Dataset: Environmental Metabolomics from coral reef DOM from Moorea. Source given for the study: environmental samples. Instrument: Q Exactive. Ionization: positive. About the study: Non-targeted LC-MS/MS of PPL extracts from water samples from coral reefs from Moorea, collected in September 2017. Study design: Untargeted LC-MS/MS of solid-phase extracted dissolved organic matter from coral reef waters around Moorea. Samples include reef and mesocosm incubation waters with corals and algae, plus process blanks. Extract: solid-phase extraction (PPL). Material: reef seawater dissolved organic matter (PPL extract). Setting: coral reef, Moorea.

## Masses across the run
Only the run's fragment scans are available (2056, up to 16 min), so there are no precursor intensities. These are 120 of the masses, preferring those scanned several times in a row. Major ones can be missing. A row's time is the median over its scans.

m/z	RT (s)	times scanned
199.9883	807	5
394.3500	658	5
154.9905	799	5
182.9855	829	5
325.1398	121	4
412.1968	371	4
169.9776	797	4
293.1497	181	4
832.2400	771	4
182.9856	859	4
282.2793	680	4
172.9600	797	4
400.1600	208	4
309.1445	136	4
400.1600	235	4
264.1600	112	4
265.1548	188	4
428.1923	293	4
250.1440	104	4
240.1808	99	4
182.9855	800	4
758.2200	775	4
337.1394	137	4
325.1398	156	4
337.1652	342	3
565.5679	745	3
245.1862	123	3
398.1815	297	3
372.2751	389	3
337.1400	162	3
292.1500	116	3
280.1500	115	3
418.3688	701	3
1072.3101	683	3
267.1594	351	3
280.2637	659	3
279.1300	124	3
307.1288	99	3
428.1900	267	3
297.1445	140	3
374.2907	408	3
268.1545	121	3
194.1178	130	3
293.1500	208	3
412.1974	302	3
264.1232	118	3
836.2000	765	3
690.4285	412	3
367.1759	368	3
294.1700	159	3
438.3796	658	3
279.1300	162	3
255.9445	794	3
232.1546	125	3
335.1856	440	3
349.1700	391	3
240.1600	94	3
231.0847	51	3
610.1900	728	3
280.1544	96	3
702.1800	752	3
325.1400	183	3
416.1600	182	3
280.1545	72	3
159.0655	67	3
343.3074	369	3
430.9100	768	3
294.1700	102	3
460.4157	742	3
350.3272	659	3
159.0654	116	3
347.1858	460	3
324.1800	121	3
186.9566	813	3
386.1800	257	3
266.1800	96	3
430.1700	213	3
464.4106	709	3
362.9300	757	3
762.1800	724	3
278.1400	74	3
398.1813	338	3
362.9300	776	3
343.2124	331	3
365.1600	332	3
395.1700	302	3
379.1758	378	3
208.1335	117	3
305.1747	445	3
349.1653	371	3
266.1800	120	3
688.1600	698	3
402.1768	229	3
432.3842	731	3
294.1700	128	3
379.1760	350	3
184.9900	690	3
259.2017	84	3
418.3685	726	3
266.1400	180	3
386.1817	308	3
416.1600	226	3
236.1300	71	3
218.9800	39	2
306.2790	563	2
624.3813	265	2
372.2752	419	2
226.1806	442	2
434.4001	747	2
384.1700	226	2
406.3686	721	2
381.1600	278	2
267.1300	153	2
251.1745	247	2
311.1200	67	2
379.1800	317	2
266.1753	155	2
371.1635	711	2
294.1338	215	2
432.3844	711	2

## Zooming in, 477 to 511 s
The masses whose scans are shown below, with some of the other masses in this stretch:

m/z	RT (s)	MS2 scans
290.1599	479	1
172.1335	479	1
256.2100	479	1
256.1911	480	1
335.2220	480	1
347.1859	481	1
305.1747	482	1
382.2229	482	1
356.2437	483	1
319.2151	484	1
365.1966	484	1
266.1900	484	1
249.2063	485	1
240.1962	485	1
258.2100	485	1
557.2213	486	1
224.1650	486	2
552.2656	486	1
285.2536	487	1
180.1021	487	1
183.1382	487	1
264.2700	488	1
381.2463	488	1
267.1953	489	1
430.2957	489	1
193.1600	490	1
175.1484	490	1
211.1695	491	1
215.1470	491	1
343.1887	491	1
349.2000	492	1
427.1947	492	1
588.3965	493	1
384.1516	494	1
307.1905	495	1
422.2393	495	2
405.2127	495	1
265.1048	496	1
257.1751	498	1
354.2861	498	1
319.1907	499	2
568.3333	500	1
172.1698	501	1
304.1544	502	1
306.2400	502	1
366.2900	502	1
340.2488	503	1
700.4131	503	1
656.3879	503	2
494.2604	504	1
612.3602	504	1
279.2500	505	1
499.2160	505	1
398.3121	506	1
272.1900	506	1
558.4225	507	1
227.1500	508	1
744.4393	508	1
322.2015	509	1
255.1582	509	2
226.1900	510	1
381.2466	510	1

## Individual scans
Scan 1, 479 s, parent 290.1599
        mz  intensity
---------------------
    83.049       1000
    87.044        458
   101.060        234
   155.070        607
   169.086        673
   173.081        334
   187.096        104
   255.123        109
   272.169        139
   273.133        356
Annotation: Assigned product ions: 169.086 C9H13O3+, 155.070 C8H11O3+, 83.049 C5H7O+. Ion formula C13H24NO6+; adduct and structure open.

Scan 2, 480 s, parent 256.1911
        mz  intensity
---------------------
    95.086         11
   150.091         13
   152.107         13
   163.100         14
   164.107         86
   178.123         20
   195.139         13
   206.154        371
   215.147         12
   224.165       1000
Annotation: C14H26NO3+; most likely C14H25NO3 as [M+H]+. No structure assigned.

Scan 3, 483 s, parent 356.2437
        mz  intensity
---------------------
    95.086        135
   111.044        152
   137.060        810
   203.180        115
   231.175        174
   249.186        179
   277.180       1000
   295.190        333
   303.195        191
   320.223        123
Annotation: Fragment formulas: 295.190 C17H27O4+, 277.180 C17H25O3+, 249.186 C16H25O2+, 231.175 C16H23O+, 137.060 C8H9O2+, 111.044 C6H7O2+. Ion formula C19H34NO5+; adduct and structure open.

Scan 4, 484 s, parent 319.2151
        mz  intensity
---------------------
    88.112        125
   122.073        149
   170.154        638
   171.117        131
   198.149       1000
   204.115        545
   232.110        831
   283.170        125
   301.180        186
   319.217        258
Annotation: Fragments with one fitting formula: 171.117 C13H15+, 170.154 C10H20NO+, 88.112 C5H14N+. Formula: undetermined. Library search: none.

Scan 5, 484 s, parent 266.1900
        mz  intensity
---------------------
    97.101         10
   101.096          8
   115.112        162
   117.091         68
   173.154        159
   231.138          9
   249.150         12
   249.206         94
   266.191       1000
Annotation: Fragments with one fitting formula: 173.154 C10H21O2+, 117.091 C6H13O2+, 115.112 C7H15O+, 97.101 C7H13+. Formula: undetermined. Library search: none.

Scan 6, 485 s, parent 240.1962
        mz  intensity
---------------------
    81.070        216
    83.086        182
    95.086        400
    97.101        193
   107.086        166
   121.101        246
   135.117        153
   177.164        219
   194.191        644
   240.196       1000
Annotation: Ion formula C14H26NO2+; adduct and structure open.

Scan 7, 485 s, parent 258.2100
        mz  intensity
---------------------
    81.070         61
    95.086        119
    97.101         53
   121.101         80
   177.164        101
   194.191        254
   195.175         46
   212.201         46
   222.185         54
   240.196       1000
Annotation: Formula: undetermined. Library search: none.

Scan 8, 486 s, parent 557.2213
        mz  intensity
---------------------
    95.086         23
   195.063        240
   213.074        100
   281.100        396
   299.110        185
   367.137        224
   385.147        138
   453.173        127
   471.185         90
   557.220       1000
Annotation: Assigned product ions: 453.173 C20H30NaO10+, 385.147 C16H26NaO9+, 367.137 C16H24NaO8+, 299.110 C12H20NaO7+, 281.100 C12H18NaO6+, 195.063 C8H12NaO4+. Likely CC(O)CC(=O)OC(C)CC(=O)OC(C)CC(=O)OC(C)CC(=O)OC(C)CC(=O)OC(C)CC(=O)O (C24H38O13, [M+Na]+). Likely class: Carboxylic acids and derivatives.
Structure candidates for C24H38O13 [M+Na]+, most likely first:
  CC(O)CC(=O)OC(C)CC(=O)OC(C)CC(=O)OC(C)CC(=O)OC(C)CC(=O)OC(C)CC(=O)O, p=79%
  not listed, p=21%

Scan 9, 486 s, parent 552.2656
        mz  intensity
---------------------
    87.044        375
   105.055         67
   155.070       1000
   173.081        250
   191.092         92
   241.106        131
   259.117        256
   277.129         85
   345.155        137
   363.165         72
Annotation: Elutes with scan 8, and the two masses fit one molecule, C24H38O13, as [M+Na]+ there and [M+NH4]+ here. Fragments: 345.155 C16H25O8+, 259.117 C12H19O6+, 241.106 C12H17O5+, 173.081 C8H13O4+, 155.070 C8H11O3+, 87.044 C4H7O2+. Likely CC(O)CC(=O)OC(C)CC(=O)OC(C)CC(=O)OC(C)CC(=O)OC(C)CC(=O)OC(C)CC(=O)O (C24H38O13, [M+NH4]+). Likely class: Carboxylic acids and derivatives.
Structure candidates for C24H38O13 [M+NH4]+, most likely first:
  CC(O)CC(=O)OC(C)CC(=O)OC(C)CC(=O)OC(C)CC(=O)OC(C)CC(=O)OC(C)CC(=O)O, p=74%
  not listed, p=26%

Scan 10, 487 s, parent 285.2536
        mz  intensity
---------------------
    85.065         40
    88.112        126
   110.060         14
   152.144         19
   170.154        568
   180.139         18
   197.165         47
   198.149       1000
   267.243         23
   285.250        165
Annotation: Assigned ions: 198.149 C11H20NO2+, 197.165 C11H21N2O+, 170.154 C10H20NO+, 88.112 C5H14N+. Tentatively N,N'-dipentylhexanediamide, CCCCCNC(=O)CCCCC(=O)NCCCCC (C16H32N2O2, [M+H]+). Likely class: Fatty Acyls.
Structure candidates for C16H32N2O2 [M+H]+, most likely first:
  N,N'-dipentylhexanediamide, CCCCCNC(=O)CCCCC(=O)NCCCCC, p=59%
  N,N'-bis(3-methylbutyl)hexanediamide, CC(C)CCNC(=O)CCCCC(=O)NCCC(C)C, p=6%
  not listed, p=35%

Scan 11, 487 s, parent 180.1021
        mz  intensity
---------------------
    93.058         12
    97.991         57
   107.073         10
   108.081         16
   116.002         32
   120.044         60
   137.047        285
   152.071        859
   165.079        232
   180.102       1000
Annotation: Losses from the precursor: C2H4 to 152.071. Tentatively ethyl 4-(methylamino)benzoate, CCOC(=O)c1ccc(NC)cc1 (C10H13NO2, [M+H]+). Likely class: Benzene and substituted derivatives.
Structure candidates for C10H13NO2 [M+H]+, most likely first:
  ethyl 4-(methylamino)benzoate, CCOC(=O)c1ccc(NC)cc1, p=54%
  not listed, p=46%

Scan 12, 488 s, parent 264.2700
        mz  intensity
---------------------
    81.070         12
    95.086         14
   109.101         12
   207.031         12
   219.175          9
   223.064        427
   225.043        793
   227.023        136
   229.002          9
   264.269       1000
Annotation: Likely siloxane background ion.

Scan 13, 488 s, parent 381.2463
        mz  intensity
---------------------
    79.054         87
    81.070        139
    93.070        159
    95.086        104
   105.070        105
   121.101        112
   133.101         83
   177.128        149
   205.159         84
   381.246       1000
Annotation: Ranked ion formulas (unconfirmed): C22H37O3S+, score 0.58. If C22H37O3S+: fragment formulas: 177.128 C12H17O+, 121.101 C9H13+, 105.070 C8H9+, 95.086 C7H11+, 93.070 C7H9+, 81.070 C6H9+. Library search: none.

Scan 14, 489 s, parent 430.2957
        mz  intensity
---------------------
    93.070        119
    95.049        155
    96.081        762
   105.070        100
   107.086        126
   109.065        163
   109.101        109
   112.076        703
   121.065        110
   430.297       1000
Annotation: Ion formula C26H40NO4+; adduct and structure open.

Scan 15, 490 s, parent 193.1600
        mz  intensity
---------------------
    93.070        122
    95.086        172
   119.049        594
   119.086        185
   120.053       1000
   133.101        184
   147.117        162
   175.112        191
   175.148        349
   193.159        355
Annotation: Losses from the precursor: H2O to 175.148, C2H6O to 147.117. Fragments with one fitting formula: 147.117 C11H15+, 133.101 C10H13+, 119.086 C9H11+, 95.086 C7H11+, 93.070 C7H9+. Formula: undetermined. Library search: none.

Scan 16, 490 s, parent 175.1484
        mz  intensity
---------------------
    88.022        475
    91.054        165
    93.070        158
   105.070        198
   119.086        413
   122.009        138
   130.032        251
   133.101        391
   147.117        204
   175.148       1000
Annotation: Losses from the precursor: C2H4 to 147.117, C3H6 to 133.101, C4H8 to 119.086. Fragment formulas: 147.117 C11H15+, 133.101 C10H13+, 119.086 C9H11+, 105.070 C8H9+, 93.070 C7H9+, 91.054 C7H7+. Ion formula C13H19+; adduct and structure open.

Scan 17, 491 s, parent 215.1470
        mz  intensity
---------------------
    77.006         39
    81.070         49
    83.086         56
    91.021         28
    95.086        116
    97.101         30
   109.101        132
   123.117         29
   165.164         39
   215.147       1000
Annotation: C12H23OS+; most likely C12H22OS as [M+H]+. No structure assigned.

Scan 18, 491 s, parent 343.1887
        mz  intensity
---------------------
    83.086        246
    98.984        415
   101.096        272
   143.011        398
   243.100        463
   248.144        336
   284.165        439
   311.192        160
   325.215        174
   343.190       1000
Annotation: Peaks explained: 243.100 C8H20O6P+, 143.011 C2H8O5P+, 101.096 C6H13O+, 98.984 H4O4P+. [M+H]+ of C14H31O7P; a weak lead is bis(2-butoxyethyl) 2-hydroxyethyl phosphate, CCCCOCCOP(=O)(OCCO)OCCOCCCC or something close to it.
Structure candidates for C14H31O7P [M+H]+, most likely first:
  bis(2-butoxyethyl) 2-hydroxyethyl phosphate, CCCCOCCOP(=O)(OCCO)OCCOCCCC, p=27%
  not listed, p=73%

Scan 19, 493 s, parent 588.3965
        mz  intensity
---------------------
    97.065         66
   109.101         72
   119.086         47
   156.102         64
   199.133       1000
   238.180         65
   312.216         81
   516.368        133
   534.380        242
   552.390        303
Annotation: Assigned ions: 312.216 C17H30NO4+, 199.133 C11H19O3+, 109.101 C8H13+. Ion formula probably C27H58NO12+.

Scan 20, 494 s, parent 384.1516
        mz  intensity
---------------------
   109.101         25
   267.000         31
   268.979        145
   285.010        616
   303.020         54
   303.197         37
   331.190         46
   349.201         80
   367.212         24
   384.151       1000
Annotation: Likely siloxane background ion.

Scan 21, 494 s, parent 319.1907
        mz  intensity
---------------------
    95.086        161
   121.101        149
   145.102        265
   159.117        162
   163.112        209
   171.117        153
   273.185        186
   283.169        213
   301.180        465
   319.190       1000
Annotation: Assigned product ions: 301.180 C19H25O3+, 283.169 C19H23O2+, 163.112 C11H15O+, 145.102 C11H13+. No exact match. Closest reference: parthenolide, C=C1C(=O)OC2C1CCC(C)=CCCC1(C)OC21 ([M+H]+ 249.1485), shifted by +70.0419 (+C4H6O). 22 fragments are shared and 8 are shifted. Formula C19H26O4, [M+H]+. The scaffold is a hypothesis.

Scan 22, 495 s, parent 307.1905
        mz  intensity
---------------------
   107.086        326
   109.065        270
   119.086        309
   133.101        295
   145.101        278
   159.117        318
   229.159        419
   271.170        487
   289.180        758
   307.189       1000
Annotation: Level 3: related to the [M+H]+ ion of parthenolide, C=C1C(=O)OC2C1CCC(C)=CCCC1(C)OC21, with +C3H6O (+58.0419 Da). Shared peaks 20, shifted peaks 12. Ion C18H27O4+, neutral C18H26O4. Treat the relationship as a lead only.

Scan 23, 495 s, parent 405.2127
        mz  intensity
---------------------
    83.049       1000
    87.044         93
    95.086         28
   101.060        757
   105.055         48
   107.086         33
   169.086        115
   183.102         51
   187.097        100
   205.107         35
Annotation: C19H33O9+; most likely C19H32O9 as [M+H]+. No structure assigned.

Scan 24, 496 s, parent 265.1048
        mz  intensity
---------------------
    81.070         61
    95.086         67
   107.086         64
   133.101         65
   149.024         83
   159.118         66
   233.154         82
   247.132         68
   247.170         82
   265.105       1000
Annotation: Ion formula C12H18NaO5+; adduct and structure open. Another ion of the same compound would help confirm this.

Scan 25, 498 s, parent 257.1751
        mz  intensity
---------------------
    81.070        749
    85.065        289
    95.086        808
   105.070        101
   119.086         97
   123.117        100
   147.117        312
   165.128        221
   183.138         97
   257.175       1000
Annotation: Peaks explained: 95.086 C7H11+, 81.070 C6H9+. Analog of FA 12:2;O2; mass difference +28.0313, +C2H4. 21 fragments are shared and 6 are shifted. That gives C14H24O4 ([M+H]+). Suggests C2H4 more (chain two carbons longer, or two methyls). The link is tentative.

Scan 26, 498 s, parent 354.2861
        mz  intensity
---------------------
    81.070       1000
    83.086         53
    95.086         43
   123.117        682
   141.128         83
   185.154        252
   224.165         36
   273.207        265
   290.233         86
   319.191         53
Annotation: Fragments with one fitting formula: 141.128 C9H17O+, 123.117 C9H15+, 83.086 C6H11+, 81.070 C6H9+. Formula: undetermined. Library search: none.

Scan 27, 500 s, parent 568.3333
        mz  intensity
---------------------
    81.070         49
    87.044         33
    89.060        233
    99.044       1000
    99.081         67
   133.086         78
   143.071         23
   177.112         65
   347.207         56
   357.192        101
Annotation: C26H50NO12+; most likely C26H46O12 as [M+NH4]+. No structure assigned.

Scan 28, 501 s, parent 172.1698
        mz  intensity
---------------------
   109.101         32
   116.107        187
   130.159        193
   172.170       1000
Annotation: Peaks explained: 130.159 C8H20N+, 116.107 C6H14NO+. C10H22NO+; most likely C10H21NO as [M+H]+. No structure assigned. Likely class: Carboxylic acids and derivatives.
Structure candidates for C10H21NO [M+H]+, most likely first:
  N,N-Dibutylacetamide, CCCCN(CCCC)C(C)=O, p=17%
  not listed, p=83%

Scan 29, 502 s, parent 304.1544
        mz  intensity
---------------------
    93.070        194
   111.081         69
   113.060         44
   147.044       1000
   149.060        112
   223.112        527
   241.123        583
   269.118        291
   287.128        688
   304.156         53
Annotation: C17H22NO4+; most likely C17H18O4 as [M+NH4]+. No structure assigned.

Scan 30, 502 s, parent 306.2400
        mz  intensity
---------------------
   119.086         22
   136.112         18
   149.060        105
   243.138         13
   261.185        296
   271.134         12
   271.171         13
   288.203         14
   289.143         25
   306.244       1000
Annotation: Formula: undetermined. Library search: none.

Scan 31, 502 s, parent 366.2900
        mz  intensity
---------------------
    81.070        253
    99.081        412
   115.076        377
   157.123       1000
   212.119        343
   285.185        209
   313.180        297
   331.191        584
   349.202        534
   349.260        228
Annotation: Fragments with one fitting formula: 157.123 C9H17O2+, 115.076 C6H11O2+, 99.081 C6H11O+, 81.070 C6H9+. Formula: undetermined. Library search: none.

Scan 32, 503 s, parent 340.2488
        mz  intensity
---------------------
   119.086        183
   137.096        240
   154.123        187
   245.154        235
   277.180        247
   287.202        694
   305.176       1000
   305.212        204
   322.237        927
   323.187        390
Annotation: Losses from the precursor: H2O to 322.237, H2O + NH3 to 305.212. Ion formula C19H34NO4+; adduct and structure open.

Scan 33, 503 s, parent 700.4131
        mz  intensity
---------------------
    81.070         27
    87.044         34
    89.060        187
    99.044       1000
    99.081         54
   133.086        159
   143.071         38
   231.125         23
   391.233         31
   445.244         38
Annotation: C32H62NO15+; most likely C32H58O15 as [M+NH4]+. No structure assigned. Likely class: Carboxylic acids and derivatives.

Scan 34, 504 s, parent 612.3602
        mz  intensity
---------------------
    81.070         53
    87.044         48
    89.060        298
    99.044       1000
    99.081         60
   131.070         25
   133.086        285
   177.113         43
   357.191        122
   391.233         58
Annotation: C28H54NO13+; most likely C28H50O13 as [M+NH4]+. No structure assigned. Likely class: Carboxylic acids and derivatives.

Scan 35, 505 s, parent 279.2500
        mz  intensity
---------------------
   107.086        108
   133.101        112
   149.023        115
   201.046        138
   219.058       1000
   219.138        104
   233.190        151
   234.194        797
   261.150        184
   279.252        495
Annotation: Formula: undetermined. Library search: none.

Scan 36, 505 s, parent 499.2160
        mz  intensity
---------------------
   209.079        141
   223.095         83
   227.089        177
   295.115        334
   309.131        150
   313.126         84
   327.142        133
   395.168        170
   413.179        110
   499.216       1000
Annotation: C22H36NaO11+; most likely C22H36O11 as [M+Na]+. No structure assigned.

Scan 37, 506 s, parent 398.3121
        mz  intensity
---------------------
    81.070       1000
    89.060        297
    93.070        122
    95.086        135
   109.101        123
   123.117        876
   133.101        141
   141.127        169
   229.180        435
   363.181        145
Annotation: Fragments: 123.117 C9H15+, 89.060 C4H9O2+, 81.070 C6H9+. Ion formula probably C19H44NO7+.

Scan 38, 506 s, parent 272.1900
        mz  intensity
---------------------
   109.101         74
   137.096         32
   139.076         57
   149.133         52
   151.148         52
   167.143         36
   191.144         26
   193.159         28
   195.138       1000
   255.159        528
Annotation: Fragments with one fitting formula: 151.148 C11H19+, 149.133 C11H17+, 109.101 C8H13+. Formula: undetermined. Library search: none.

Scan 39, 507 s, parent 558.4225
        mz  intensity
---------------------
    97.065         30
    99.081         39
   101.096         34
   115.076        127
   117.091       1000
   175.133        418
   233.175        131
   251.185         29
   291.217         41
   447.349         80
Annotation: Tentatively PPG (9), CC(O)COC(C)COC(C)COC(C)COC(C)COC(C)COC(C)COC(C)COC(C)CO (C27H56O10, [M+NH4]+). Likely class: Organooxygen compounds.
Structure candidates for C27H56O10 [M+NH4]+, most likely first:
  PPG (9), CC(O)COC(C)COC(C)COC(C)COC(C)COC(C)COC(C)COC(C)COC(C)CO, p=67%
  not listed, p=33%

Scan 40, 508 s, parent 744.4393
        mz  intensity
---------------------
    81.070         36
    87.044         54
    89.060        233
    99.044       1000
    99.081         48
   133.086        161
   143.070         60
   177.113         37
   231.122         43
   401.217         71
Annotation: Assigned ions: 401.217 C20H33O8+, 133.086 C6H13O3+, 99.044 C5H7O2+, 89.060 C4H9O2+. C34H66NO16+; most likely C34H62O16 as [M+NH4]+. No structure assigned.

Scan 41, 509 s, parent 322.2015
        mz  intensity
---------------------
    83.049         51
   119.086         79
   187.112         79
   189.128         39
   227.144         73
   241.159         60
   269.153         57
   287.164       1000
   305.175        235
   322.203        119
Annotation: Level 3: related to the [M+NH4]+ ion of Psilostachyin B, C=C1C(=O)OC2C1CCC(C)=C1CCC(=O)OC12C, with +C3H6 (+42.0470 Da). (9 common, 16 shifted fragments) So [M+NH4]+ of C18H24O4. The link is tentative.

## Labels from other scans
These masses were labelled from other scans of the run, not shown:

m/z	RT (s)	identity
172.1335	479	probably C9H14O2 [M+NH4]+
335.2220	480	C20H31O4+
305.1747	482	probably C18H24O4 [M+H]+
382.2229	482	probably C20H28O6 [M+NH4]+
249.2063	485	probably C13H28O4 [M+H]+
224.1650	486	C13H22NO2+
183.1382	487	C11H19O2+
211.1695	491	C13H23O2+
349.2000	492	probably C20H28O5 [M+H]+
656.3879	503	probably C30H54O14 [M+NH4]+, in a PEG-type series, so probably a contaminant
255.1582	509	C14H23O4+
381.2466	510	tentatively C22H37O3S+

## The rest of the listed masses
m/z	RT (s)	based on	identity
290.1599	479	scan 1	C13H24NO6+
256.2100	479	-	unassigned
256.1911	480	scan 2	probably C14H25NO3 [M+H]+
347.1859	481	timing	probably [M+H-H2O]+ of the molecule that gives 382.2229 (C20H28O6)
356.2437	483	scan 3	C19H34NO5+
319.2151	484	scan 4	unassigned
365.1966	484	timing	probably [M+H]+ of the molecule that gives 382.2229 (C20H28O6)
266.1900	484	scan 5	unassigned
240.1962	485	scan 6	C14H26NO2+
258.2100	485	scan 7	unassigned
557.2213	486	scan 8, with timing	probably [M+Na]+ of the molecule that gives 552.2656 (C24H38O13), usually a lab contaminant
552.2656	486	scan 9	likely CC(O)CC(=O)OC(C)CC(=O)OC(C)CC(=O)OC(C)CC(=O)OC(C)CC(=O)OC(C)CC(=O)O, C24H38O13 [M+NH4]+, usually a lab contaminant
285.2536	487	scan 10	tentatively N,N'-dipentylhexanediamide, C16H32N2O2 [M+H]+, usually a lab contaminant
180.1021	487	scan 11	tentatively ethyl 4-(methylamino)benzoate, C10H13NO2 [M+H]+
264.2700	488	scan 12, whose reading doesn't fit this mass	unassigned
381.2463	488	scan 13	unassigned
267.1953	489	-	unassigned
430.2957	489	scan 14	C26H40NO4+
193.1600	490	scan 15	unassigned
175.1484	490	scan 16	C13H19+
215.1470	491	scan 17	probably C12H22OS [M+H]+
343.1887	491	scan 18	tentatively bis(2-butoxyethyl) 2-hydroxyethyl phosphate or an isomer, C14H31O7P [M+H]+, usually a lab contaminant
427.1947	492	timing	probably [M+Na]+ of the molecule that gives 405.2127 (C19H32O9)
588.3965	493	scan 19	tentatively C27H58NO12+
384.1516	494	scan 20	probably a siloxane background ion
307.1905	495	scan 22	probably C18H26O4 [M+H]+
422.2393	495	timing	probably [M+NH4]+ of the molecule that gives 405.2127 (C19H32O9)
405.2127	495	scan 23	probably C19H32O9 [M+H]+
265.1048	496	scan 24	probably C12H18NaO5+
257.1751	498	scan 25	probably C14H24O4 [M+H]+
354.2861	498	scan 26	unassigned
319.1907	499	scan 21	probably C19H26O4 [M+H]+
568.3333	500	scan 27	probably C26H46O12 [M+NH4]+, in a PEG-type series, so probably a contaminant
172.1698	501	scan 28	probably C10H21NO [M+H]+
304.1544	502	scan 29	probably C17H18O4 [M+NH4]+
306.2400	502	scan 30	unassigned
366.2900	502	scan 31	unassigned
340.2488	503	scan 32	C19H34NO4+
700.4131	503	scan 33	probably C32H58O15 [M+NH4]+, in a PEG-type series, so probably a contaminant
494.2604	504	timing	probably [M+NH4]+ of the molecule that gives 499.2160 (C22H36O11)
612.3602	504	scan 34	probably C28H50O13 [M+NH4]+, in a PEG-type series, so probably a contaminant
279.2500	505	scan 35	unassigned
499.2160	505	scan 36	probably C22H36O11 [M+Na]+
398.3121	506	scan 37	tentatively C19H44NO7+
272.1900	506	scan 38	unassigned
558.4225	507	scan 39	tentatively PPG (9), C27H56O10 [M+NH4]+, usually a lab contaminant
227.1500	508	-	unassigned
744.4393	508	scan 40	probably C34H62O16 [M+NH4]+, in a PEG-type series, so probably a contaminant
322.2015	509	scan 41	probably C18H24O4 [M+NH4]+
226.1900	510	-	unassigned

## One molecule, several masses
- At 482 s, 3 masses probably come from one molecule, C20H28O6: 382.2229 [M+NH4]+, 365.1966 [M+H]+ and 347.1859 [M+H-H2O]+.
- At 486 s, 2 masses probably come from one molecule, likely CC(O)CC(=O)OC(C)CC(=O)OC(C)CC(=O)OC(C)CC(=O)OC(C)CC(=O)OC(C)CC(=O)O (C24H38O13), usually a lab contaminant: 552.2656 [M+NH4]+ and 557.2213 [M+Na]+.
- At 495 s, 3 masses probably come from one molecule, C19H32O9: 405.2127 [M+H]+, 427.1947 [M+Na]+ and 422.2393 [M+NH4]+.
- At 505 s, 2 masses probably come from one molecule, C22H36O11: 499.2160 [M+Na]+ and 494.2604 [M+NH4]+.